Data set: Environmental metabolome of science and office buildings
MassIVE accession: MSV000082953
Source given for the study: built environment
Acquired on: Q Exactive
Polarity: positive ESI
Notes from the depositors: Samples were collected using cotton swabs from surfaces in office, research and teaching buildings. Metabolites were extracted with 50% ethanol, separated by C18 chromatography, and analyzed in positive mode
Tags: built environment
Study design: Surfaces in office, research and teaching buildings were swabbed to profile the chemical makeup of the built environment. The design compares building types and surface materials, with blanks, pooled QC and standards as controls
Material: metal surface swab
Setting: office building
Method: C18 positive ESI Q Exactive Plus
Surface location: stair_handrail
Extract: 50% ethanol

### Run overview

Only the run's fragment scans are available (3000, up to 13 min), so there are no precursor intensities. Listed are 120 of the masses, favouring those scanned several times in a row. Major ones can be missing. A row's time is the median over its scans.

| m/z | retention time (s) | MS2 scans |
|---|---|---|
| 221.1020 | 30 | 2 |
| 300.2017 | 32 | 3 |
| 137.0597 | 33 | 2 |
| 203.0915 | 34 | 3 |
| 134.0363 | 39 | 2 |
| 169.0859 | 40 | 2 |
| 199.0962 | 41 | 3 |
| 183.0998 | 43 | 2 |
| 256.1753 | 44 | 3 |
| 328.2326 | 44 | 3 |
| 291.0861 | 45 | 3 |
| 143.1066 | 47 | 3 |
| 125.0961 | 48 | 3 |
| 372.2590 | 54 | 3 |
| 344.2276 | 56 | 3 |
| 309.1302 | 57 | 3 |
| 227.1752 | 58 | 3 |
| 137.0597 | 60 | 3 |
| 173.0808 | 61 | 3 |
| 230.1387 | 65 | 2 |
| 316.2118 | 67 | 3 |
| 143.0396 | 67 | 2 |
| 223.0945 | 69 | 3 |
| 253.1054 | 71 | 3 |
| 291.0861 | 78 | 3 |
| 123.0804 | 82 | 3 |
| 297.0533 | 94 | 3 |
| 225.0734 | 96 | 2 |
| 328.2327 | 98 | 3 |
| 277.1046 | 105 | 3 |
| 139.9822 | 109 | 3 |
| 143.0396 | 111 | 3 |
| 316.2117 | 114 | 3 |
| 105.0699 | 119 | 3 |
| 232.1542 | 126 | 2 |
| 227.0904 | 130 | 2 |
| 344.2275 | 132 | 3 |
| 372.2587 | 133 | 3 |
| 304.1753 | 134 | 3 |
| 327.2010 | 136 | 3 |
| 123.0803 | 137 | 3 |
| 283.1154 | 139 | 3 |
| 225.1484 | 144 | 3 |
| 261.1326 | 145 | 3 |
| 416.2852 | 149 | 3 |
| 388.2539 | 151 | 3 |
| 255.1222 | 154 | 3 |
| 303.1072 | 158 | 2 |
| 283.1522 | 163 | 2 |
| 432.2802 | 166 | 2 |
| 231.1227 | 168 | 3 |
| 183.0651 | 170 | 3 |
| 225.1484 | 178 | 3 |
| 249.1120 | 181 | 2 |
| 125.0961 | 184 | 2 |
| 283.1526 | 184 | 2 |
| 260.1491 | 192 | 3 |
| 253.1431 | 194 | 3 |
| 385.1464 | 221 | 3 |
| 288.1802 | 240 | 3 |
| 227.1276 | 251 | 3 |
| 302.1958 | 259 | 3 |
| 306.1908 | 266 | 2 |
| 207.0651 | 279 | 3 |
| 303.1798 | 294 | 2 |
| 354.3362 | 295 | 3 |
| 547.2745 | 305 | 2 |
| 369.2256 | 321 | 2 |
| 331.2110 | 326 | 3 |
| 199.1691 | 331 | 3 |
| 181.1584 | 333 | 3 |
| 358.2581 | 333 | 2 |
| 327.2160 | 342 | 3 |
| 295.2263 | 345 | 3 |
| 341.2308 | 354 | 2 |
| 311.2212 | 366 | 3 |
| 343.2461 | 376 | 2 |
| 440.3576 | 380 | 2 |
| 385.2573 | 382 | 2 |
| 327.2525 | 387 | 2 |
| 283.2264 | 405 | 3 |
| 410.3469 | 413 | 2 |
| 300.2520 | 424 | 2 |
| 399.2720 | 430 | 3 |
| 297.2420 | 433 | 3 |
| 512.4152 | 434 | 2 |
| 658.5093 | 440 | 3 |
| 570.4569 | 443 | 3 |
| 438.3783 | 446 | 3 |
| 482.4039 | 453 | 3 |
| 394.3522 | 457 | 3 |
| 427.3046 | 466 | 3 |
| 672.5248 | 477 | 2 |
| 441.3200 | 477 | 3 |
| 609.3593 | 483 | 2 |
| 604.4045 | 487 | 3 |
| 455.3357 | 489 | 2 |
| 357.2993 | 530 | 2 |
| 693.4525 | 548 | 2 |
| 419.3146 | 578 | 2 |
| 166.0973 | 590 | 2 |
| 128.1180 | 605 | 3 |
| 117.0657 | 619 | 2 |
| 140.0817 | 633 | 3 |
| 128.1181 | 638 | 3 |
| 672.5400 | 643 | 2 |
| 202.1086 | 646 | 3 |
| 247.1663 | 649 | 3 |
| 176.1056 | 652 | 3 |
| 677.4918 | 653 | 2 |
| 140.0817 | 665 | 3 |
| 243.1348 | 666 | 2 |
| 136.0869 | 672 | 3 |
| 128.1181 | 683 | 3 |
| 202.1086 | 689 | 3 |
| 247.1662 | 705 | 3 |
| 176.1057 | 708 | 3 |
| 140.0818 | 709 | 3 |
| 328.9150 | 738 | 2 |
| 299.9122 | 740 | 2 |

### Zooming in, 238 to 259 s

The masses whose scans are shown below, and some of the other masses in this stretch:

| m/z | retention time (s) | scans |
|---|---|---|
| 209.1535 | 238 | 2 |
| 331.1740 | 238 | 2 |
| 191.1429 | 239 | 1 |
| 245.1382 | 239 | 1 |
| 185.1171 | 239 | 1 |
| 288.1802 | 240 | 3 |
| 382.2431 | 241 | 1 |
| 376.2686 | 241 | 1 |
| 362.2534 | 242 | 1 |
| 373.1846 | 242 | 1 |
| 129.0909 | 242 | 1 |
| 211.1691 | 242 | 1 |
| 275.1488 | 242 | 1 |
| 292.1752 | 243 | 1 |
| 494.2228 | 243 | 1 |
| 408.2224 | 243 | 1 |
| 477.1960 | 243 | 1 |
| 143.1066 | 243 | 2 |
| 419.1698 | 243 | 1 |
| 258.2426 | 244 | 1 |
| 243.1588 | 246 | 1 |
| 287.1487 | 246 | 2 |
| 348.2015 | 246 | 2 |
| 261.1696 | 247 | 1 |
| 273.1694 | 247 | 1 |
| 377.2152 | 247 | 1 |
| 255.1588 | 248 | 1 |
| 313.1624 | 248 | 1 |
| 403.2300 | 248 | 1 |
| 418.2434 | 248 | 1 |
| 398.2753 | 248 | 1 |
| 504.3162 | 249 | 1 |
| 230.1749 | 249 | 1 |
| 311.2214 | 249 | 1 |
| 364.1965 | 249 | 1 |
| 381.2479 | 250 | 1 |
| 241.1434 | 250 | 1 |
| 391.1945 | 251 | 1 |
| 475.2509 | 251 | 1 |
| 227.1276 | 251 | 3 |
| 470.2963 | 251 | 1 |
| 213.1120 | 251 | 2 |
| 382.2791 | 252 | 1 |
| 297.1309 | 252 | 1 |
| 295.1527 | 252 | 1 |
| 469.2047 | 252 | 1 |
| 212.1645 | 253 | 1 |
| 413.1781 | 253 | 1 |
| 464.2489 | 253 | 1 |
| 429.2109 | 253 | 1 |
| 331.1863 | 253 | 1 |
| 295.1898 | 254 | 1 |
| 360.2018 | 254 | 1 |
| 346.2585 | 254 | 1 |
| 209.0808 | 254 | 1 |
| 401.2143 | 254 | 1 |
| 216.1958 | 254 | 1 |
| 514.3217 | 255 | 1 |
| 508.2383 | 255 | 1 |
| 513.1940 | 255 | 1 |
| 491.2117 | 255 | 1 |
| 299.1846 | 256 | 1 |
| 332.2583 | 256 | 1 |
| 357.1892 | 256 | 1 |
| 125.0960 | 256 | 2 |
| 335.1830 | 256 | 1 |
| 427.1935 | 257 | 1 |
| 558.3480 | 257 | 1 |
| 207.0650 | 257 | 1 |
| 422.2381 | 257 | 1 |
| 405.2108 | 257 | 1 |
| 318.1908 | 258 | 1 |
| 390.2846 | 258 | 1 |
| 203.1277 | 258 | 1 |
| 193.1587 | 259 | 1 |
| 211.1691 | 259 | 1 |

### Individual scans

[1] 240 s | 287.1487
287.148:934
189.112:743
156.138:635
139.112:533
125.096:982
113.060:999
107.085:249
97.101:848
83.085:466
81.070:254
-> Precursor loses C6H10O5 to 125.096, C6H12O6 to 107.085. Fragments: 125.096 C8H13O+, 113.060 C6H9O2+. Ion C14H23O6+, likely [M+H]+ of C14H22O6; structure open.

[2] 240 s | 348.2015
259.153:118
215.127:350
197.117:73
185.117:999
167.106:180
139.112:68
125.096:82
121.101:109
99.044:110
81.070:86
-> Ion C16H30NO7+, likely [M+NH4]+ of C16H26O7; structure open. This scan alone may not settle the call.

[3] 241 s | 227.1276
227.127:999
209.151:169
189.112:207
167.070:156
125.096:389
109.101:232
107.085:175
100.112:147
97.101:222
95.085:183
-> Assigned product ions: 189.112 C9H17O4+, 125.096 C8H13O+, 109.101 C8H13+, 97.101 C7H13+. Composition C12H19O4+; not identified further. May be an in-source fragment.

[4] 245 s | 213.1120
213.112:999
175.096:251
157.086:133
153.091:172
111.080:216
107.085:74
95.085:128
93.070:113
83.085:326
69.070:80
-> Fragment formulas: 175.096 C8H15O4+, 157.086 C8H13O3+, 153.091 C9H13O2+, 111.080 C7H11O+, 95.085 C7H11+, 83.085 C6H11+. Composition C11H17O4+; not identified further.

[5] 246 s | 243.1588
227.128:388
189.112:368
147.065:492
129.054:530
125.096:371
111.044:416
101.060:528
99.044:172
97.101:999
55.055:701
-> Fragments: 97.101 C7H13+, 55.055 C4H7+. Composition C13H23O4+; not identified further.
Possible structures for C13H22O4 [M+H]+ (probability):
6-(cyclohexylmethoxy)-6-oxohexanoic acid, O=C(O)CCCCC(=O)OCC1CCCCC1: 0.28
1,8-dioxacyclopentadecane-2,7-dione, O=C1CCCCC(=O)OCCCCCCCO1: 0.04
CCC=CCCCOC(=O)CCCCC(=O)O (in silico): 0.03
other: 0.65

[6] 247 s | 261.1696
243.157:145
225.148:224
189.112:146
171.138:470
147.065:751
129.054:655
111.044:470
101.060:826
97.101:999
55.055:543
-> Assigned product ions: 147.065 C6H11O4+, 101.060 C5H9O2+, 97.101 C7H13+. Ion C13H25O5+, likely [M+H]+ of C13H24O5; structure open.
Possible structures for C13H24O5 [M+H]+ (probability):
6-(7-hydroxyheptoxy)-6-oxohexanoic acid, O=C(O)CCCCC(=O)OCCCCCCCO: 0.44
6-(3-hydroxyheptoxy)-6-oxohexanoic acid, CCCCC(O)CCOC(=O)CCCCC(=O)O: 0.05
6-(4-hydroxyheptoxy)-6-oxohexanoic acid, CCCC(O)CCCOC(=O)CCCCC(=O)O: 0.04
6-(5-hydroxyheptoxy)-6-oxohexanoic acid, CCC(O)CCCCOC(=O)CCCCC(=O)O: 0.04
6-(2-hydroxyheptoxy)-6-oxohexanoic acid, CCCCCC(O)COC(=O)CCCCC(=O)O: 0.03
other: 0.40

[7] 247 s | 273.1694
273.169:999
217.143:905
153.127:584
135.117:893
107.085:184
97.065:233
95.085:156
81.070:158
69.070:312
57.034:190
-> Fragments: 217.143 C11H21O4+, 153.127 C10H17O+, 135.117 C10H15+, 97.065 C6H9O+, 69.070 C5H9+, 57.034 C3H5O+. Ion C14H25O5+, likely [M+H]+ of C14H24O5; structure open.

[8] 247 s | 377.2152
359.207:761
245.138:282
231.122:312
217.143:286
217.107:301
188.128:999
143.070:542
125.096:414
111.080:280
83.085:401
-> By mass alone: 143.070 C7H11O3+, 125.096 C8H13O+, 111.080 C7H11O+, 83.085 C6H11+.

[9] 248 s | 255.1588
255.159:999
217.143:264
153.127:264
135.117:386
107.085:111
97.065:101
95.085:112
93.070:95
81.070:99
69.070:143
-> Comes out with scan 7, and together they fit one molecule, C14H24O5, as [M+H]+ there and [M+H-H2O]+ here. The ion is then C14H23O4+.

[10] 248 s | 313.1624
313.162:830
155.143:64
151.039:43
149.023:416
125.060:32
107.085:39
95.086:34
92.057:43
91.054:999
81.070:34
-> Ion formula probably C14H26NaO6+. This ion alone may not settle the call.

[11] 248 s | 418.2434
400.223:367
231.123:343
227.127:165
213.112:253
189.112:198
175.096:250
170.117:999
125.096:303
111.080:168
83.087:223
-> Ion C20H36NO8+, likely [M+H]+ of C20H35NO8; structure open.

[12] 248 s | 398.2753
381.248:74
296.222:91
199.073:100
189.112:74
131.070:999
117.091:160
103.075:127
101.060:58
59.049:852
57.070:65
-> Fragments: 296.222 C17H30NO3+, 189.112 C9H17O4+, 131.070 C6H11O3+, 117.091 C6H13O2+, 103.075 C5H11O2+, 59.049 C3H7O+. Ion C18H40NO8+, likely [M+NH4]+ of C18H36O8; structure open. Likely class: Organooxygen compounds.
Possible structures for C18H36O8 [M+NH4]+ (probability):
CC(O)COC(C)COC(C)COC(C)COC(C)COC(C)C(=O)O (in silico): 0.20
CC(O)COC(C)COC(C)COC(C)C(=O)OC(C)COC(C)CO: 0.03
other: 0.77

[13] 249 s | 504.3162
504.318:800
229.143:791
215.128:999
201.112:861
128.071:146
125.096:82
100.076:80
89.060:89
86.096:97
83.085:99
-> Ion formula probably C25H46NO9+. The call may need more than this one scan.

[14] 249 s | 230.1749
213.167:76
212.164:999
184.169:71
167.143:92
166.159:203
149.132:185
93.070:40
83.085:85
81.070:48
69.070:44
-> Fragment formulas: 212.164 C12H22NO2+, 184.169 C11H22NO+, 167.143 C11H19O+, 166.159 C11H20N+, 149.132 C11H17+, 83.085 C6H11+. Ion C12H24NO3+, likely [M+H]+ of C12H23NO3; structure open.
Possible structures for C12H23NO3 [M+H]+ (probability):
12-amino-12-oxododecanoic acid, NC(=O)CCCCCCCCCCC(=O)O (in silico): 0.21
other: 0.79

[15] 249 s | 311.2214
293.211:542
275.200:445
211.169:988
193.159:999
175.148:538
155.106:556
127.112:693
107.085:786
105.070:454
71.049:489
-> Fragments: 293.211 C18H29O3+, 211.169 C13H23O2+, 193.159 C13H21O+, 155.106 C9H15O2+, 127.112 C8H15O+, 107.085 C8H11+. Composition C18H31O4+; not identified further.

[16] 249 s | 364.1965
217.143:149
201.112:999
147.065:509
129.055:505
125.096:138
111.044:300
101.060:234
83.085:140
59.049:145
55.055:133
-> Assigned product ions: 201.112 C10H17O4+, 147.065 C6H11O4+, 129.055 C6H9O3+, 111.044 C6H7O2+. Ion C16H30NO8+, likely [M+NH4]+ of C16H26O8; structure open.
Possible structures for C16H26O8 [M+NH4]+ (probability):
6-[4-(5-carboxypentanoyloxy)butoxy]-6-oxohexanoic acid, O=C(O)CCCCC(=O)OCCCCOC(=O)CCCCC(=O)O: 0.15
6-[3-(5-carboxypentanoyloxy)butoxy]-6-oxohexanoic acid, CC(CCOC(=O)CCCCC(=O)O)OC(=O)CCCCC(=O)O: 0.05
other: 0.80

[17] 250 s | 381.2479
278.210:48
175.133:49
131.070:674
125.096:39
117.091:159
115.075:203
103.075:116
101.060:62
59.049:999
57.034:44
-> Elutes with scan 12, and the two masses fit one molecule, C18H36O8, as [M+NH4]+ there and [M+H]+ here. The ion is then C18H37O8+.
Possible structures for C18H36O8 [M+H]+ (probability):
CC(O)COC(C)COC(C)COC(C)COC(C)COC(C)C(=O)O (in silico): 0.18
CC(O)COC(C)COC(C)COC(C)C(=O)OC(C)COC(C)CO: 0.05
CC(O)COC(C)COC(C)COC(C)COC(C)COCCC(=O)O: 0.03
other: 0.74

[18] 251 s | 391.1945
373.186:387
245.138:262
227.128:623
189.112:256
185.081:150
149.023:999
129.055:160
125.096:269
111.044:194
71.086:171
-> Precursor loses C6H10O4 to 245.138. By mass alone: 129.055 C6H9O3+, 125.096 C8H13O+, 111.044 C6H7O2+, 71.086 C5H11+.

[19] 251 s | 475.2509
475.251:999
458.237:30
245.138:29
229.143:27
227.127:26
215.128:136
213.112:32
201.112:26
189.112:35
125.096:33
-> Ion C21H40NaO10+, likely [M+Na]+ of C21H40O10; structure open. This ion alone may not settle the call.

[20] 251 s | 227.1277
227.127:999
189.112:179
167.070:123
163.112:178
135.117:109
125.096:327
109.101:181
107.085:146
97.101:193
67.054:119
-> Peaks explained: 125.096 C8H13O+, 109.101 C8H13+, 97.101 C7H13+. Composition C12H19O4+; not identified further. May be an in-source fragment.

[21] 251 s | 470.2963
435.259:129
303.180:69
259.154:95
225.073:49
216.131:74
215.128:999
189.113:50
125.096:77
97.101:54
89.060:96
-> Appears at about the same time as scan 19, and the two masses fit one molecule, C21H40O10, as [M+Na]+ there and [M+NH4]+ here. The ion is then C21H44NO10+.
Possible structures for C21H40O10 [M+NH4]+ (probability):
O=C(O)CCCCCCCC(=O)OCCOCCOCCOCCOCCOCCO (in silico): 0.19
other: 0.81

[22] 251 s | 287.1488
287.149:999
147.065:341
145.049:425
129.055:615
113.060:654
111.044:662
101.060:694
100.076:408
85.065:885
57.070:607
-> Assigned product ions: 129.055 C6H9O3+, 113.060 C6H9O2+, 111.044 C6H7O2+, 101.060 C5H9O2+, 85.065 C5H9O+, 57.070 C4H9+. Ion formula probably C14H23O6+.

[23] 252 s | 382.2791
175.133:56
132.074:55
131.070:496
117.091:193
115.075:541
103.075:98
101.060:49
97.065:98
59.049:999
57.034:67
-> Fragment formulas: 131.070 C6H11O3+, 115.075 C6H11O2+, 59.049 C3H7O+. Ion C18H40NO7+, likely [M+NH4]+ of C18H36O7; structure open. Likely class: Organooxygen compounds.

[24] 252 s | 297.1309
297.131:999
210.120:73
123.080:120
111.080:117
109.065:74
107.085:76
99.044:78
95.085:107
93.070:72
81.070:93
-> Ion formula probably C13H22NaO6+. The call may need more than this one scan.

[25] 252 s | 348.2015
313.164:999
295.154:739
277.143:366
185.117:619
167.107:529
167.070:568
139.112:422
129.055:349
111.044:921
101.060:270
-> Fragments: 313.164 C16H25O6+, 295.154 C16H23O5+, 185.117 C10H17O3+, 167.107 C10H15O2+, 167.070 C9H11O3+, 111.044 C6H7O2+. Ion C16H30NO7+, likely [M+NH4]+ of C16H26O7; structure open.

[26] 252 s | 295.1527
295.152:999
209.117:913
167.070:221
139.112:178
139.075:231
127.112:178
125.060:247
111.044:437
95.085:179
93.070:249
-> Ion formula probably C14H24NaO5+. This ion alone may not settle the call.

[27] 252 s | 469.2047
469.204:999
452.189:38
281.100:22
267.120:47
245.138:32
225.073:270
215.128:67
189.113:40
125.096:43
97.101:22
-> Assigned ions: 267.120 C12H20NaO5+, 225.073 C9H14NaO5+, 215.128 C11H19O4+, 125.096 C8H13O+. Ion formula probably C21H34NaO10+.

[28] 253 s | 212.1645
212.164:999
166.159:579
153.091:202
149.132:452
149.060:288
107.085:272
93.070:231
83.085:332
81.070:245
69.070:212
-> Appears at about the same time as scan 14, and together they fit one molecule, C12H23NO3, as [M+H]+ there and [M+H-H2O]+ here. The ion is then C12H22NO2+.

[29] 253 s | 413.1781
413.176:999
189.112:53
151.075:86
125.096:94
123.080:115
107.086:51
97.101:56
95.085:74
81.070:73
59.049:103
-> Ion formula probably C18H30NaO9+. This ion alone may not settle the call.

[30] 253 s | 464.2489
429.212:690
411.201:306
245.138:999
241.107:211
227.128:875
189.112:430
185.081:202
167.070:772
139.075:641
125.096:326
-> Precursor loses H2O + NH3 to 429.212. Ion formula probably C21H38NO10+.

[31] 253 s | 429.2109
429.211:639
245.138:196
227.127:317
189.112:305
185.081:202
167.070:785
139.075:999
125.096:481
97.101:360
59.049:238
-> Peaks explained: 167.070 C9H11O3+, 139.075 C8H11O2+, 125.096 C8H13O+. Composition C21H33O9+; not identified further.

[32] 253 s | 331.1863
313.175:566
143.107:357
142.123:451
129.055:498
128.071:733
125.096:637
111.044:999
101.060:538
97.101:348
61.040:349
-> Assigned ions: 313.175 C15H25N2O5+, 128.071 C6H10NO2+, 125.096 C8H13O+, 111.044 C6H7O2+. Ion formula probably C15H27N2O6+.

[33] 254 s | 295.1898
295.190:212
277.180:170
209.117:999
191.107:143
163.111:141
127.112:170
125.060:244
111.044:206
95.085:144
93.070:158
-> Fragment formulas: 209.117 C12H17O3+, 125.060 C7H9O2+, 111.044 C6H7O2+. Composition C17H27O4+; not identified further.

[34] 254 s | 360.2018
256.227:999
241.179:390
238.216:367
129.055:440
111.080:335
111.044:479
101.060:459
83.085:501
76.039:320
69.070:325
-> Peaks explained: 111.044 C6H7O2+, 83.085 C6H11+. Ion C17H30NO7+, likely [M+H]+ of C17H29NO7; structure open.

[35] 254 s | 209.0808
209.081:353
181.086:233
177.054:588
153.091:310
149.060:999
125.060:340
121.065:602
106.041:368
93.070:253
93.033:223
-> Assigned ions: 177.054 C10H9O3+, 153.091 C9H13O2+, 149.060 C9H9O2+, 125.060 C7H9O2+, 121.065 C8H9O+, 93.070 C7H9+. Composition C11H13O4+; not identified further.

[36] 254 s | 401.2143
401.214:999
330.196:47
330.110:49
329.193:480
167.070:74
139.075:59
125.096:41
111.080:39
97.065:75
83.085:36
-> Ion formula probably C16H29N6O6+. The call may need more than this one scan.

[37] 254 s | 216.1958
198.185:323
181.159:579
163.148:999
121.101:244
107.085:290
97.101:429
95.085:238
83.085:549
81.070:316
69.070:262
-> Composition C12H26NO2+; not identified further. Likely class: Fatty Acyls.

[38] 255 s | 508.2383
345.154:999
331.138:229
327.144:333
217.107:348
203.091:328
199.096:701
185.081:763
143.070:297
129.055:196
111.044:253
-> Ion C22H38NO12+, likely [M+NH4]+ of C22H34O12; structure open.

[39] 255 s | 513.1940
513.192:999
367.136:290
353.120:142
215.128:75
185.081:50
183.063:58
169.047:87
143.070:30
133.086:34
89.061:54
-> Elutes with scan 38, and the two masses fit one molecule, C22H34O12, as [M+NH4]+ there and [M+Na]+ here. That would make the ion C22H34NaO12+.

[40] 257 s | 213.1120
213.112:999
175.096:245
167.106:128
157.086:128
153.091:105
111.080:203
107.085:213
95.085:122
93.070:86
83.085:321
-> Assigned ions: 175.096 C8H15O4+, 107.085 C8H11+, 83.085 C6H11+. Composition C11H17O4+; not identified further.

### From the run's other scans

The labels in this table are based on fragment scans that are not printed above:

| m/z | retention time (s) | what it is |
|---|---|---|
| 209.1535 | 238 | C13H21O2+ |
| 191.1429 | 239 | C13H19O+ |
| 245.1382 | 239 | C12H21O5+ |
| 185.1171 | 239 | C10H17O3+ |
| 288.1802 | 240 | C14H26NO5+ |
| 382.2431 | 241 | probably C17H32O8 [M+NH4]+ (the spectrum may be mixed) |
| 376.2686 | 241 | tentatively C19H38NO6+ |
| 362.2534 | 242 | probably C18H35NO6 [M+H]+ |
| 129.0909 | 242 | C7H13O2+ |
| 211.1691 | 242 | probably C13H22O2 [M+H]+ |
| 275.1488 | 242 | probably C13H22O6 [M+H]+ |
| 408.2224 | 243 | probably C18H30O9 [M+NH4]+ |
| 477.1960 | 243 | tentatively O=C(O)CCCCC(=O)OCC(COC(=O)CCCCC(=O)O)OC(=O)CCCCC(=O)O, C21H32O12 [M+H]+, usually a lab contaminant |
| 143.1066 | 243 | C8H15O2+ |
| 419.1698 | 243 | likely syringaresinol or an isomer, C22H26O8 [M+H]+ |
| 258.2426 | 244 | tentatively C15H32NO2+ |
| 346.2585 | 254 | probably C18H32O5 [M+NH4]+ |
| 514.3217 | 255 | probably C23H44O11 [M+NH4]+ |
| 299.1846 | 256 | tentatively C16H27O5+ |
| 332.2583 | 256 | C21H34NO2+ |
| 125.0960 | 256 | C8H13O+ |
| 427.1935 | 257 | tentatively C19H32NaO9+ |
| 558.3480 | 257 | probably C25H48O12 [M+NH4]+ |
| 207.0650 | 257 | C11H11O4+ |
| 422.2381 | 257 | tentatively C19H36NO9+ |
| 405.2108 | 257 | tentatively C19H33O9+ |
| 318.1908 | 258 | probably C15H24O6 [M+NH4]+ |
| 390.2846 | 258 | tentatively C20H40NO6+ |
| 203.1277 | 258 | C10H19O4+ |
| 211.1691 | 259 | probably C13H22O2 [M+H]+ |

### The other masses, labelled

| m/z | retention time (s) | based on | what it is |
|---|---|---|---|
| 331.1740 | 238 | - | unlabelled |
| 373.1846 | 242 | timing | probably [M+H-H2O]+ of the molecule that gives 408.2224 (C18H30O9) |
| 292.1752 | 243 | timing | probably [M+NH4]+ of the molecule that gives 275.1488 (C13H22O6) |
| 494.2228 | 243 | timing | probably [M+NH4]+ of the molecule that gives 477.1960 (C21H32O12), usually a lab contaminant |
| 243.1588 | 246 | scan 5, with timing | probably [M+H-H2O]+ of the molecule that gives 261.1696 (C13H24O5) |
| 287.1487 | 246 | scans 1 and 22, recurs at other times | probably C14H22O6 [M+H]+ (perhaps background, or a peak's tail) |
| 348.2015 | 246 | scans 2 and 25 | probably C16H26O7 [M+NH4]+ |
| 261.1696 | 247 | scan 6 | probably C13H24O5 [M+H]+ |
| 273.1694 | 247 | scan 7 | probably C14H24O5 [M+H]+ |
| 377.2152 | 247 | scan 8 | unlabelled |
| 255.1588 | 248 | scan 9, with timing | probably [M+H-H2O]+ of the molecule that gives 273.1694 (C14H24O5) |
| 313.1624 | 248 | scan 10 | tentatively C14H26NaO6+ |
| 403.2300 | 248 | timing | probably [M+Na]+ of the molecule that gives 381.2479 (C18H36O8) |
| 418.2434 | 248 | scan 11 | probably C20H35NO8 [M+H]+ |
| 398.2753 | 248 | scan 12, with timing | probably [M+NH4]+ of the molecule that gives 381.2479 (C18H36O8) |
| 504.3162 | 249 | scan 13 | tentatively C25H46NO9+ |
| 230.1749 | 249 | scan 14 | probably C12H23NO3 [M+H]+ |
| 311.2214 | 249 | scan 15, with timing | probably [M+H-H2O]+ of the molecule that gives 346.2585 (C18H32O5) |
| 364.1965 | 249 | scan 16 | probably C16H26O8 [M+NH4]+ |
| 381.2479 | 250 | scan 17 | probably C18H36O8 [M+H]+ |
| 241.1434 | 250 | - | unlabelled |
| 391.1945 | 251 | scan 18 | unlabelled |
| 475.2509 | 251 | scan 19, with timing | probably [M+Na]+ of the molecule that gives 470.2963 (C21H40O10) |
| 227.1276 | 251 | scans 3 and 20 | C12H19O4+ |
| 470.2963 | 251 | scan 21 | probably C21H40O10 [M+NH4]+ |
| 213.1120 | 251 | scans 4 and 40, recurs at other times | C11H17O4+ (perhaps background, or a peak's tail) |
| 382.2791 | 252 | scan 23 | probably C18H36O7 [M+NH4]+ |
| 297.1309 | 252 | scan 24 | tentatively C13H22NaO6+ |
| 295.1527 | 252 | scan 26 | tentatively C14H24NaO5+ |
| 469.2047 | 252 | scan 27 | tentatively C21H34NaO10+ |
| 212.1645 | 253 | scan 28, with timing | probably [M+H-H2O]+ of the molecule that gives 230.1749 (C12H23NO3) |
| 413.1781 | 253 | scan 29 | tentatively C18H30NaO9+ |
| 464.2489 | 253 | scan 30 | tentatively C21H38NO10+ |
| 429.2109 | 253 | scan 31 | C21H33O9+ |
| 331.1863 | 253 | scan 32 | tentatively C15H27N2O6+ |
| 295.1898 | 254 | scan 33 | C17H27O4+ |
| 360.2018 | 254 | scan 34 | probably C17H29NO7 [M+H]+ |
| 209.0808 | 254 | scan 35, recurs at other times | C11H13O4+ (perhaps background, or a peak's tail) |
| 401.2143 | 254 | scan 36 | tentatively C16H29N6O6+ |
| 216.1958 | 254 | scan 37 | C12H26NO2+ |
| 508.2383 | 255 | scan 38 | probably C22H34O12 [M+NH4]+ |
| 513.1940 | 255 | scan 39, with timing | probably [M+Na]+ of the molecule that gives 508.2383 (C22H34O12) |
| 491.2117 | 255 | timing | probably [M+H]+ of the molecule that gives 508.2383 (C22H34O12) |
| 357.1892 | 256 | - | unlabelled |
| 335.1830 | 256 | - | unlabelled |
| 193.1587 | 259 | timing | probably [M+H-H2O]+ of the molecule that gives 211.1691 (C13H22O2) |

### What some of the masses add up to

- At 242 s, 2 masses probably come from one molecule, C13H22O6: 275.1488 [M+H]+ and 292.1752 [M+NH4]+.
- At 243 s, 2 masses probably come from one molecule, C18H30O9: 408.2224 [M+NH4]+ and 373.1846 [M+H-H2O]+.
- At 243 s, 2 masses probably come from one molecule, tentatively O=C(O)CCCCC(=O)OCC(COC(=O)CCCCC(=O)O)OC(=O)CCCCC(=O)O (C21H32O12), usually a lab contaminant: 477.1960 [M+H]+ and 494.2228 [M+NH4]+.
- At 247 s, 2 masses probably come from one molecule, C13H24O5: 261.1696 [M+H]+ and 243.1588 [M+H-H2O]+.
- At 247 s, 2 masses probably come from one molecule, C14H24O5: 273.1694 [M+H]+ and 255.1588 [M+H-H2O]+.
- At 249 s, 2 masses probably come from one molecule, C12H23NO3: 230.1749 [M+H]+ and 212.1645 [M+H-H2O]+.
- At 250 s, 3 masses probably come from one molecule, C18H36O8: 381.2479 [M+H]+, 403.2300 [M+Na]+ and 398.2753 [M+NH4]+.
- At 251 s, 2 masses probably come from one molecule, C21H40O10: 470.2963 [M+NH4]+ and 475.2509 [M+Na]+.
- At 254 s, 2 masses probably come from one molecule, C18H32O5: 346.2585 [M+NH4]+ and 311.2214 [M+H-H2O]+.
- At 255 s, 3 masses probably come from one molecule, C22H34O12: 508.2383 [M+NH4]+, 491.2117 [M+H]+ and 513.1940 [M+Na]+.
- At 259 s, 2 masses probably come from one molecule, C13H22O2: 211.1691 [M+H]+ and 193.1587 [M+H-H2O]+.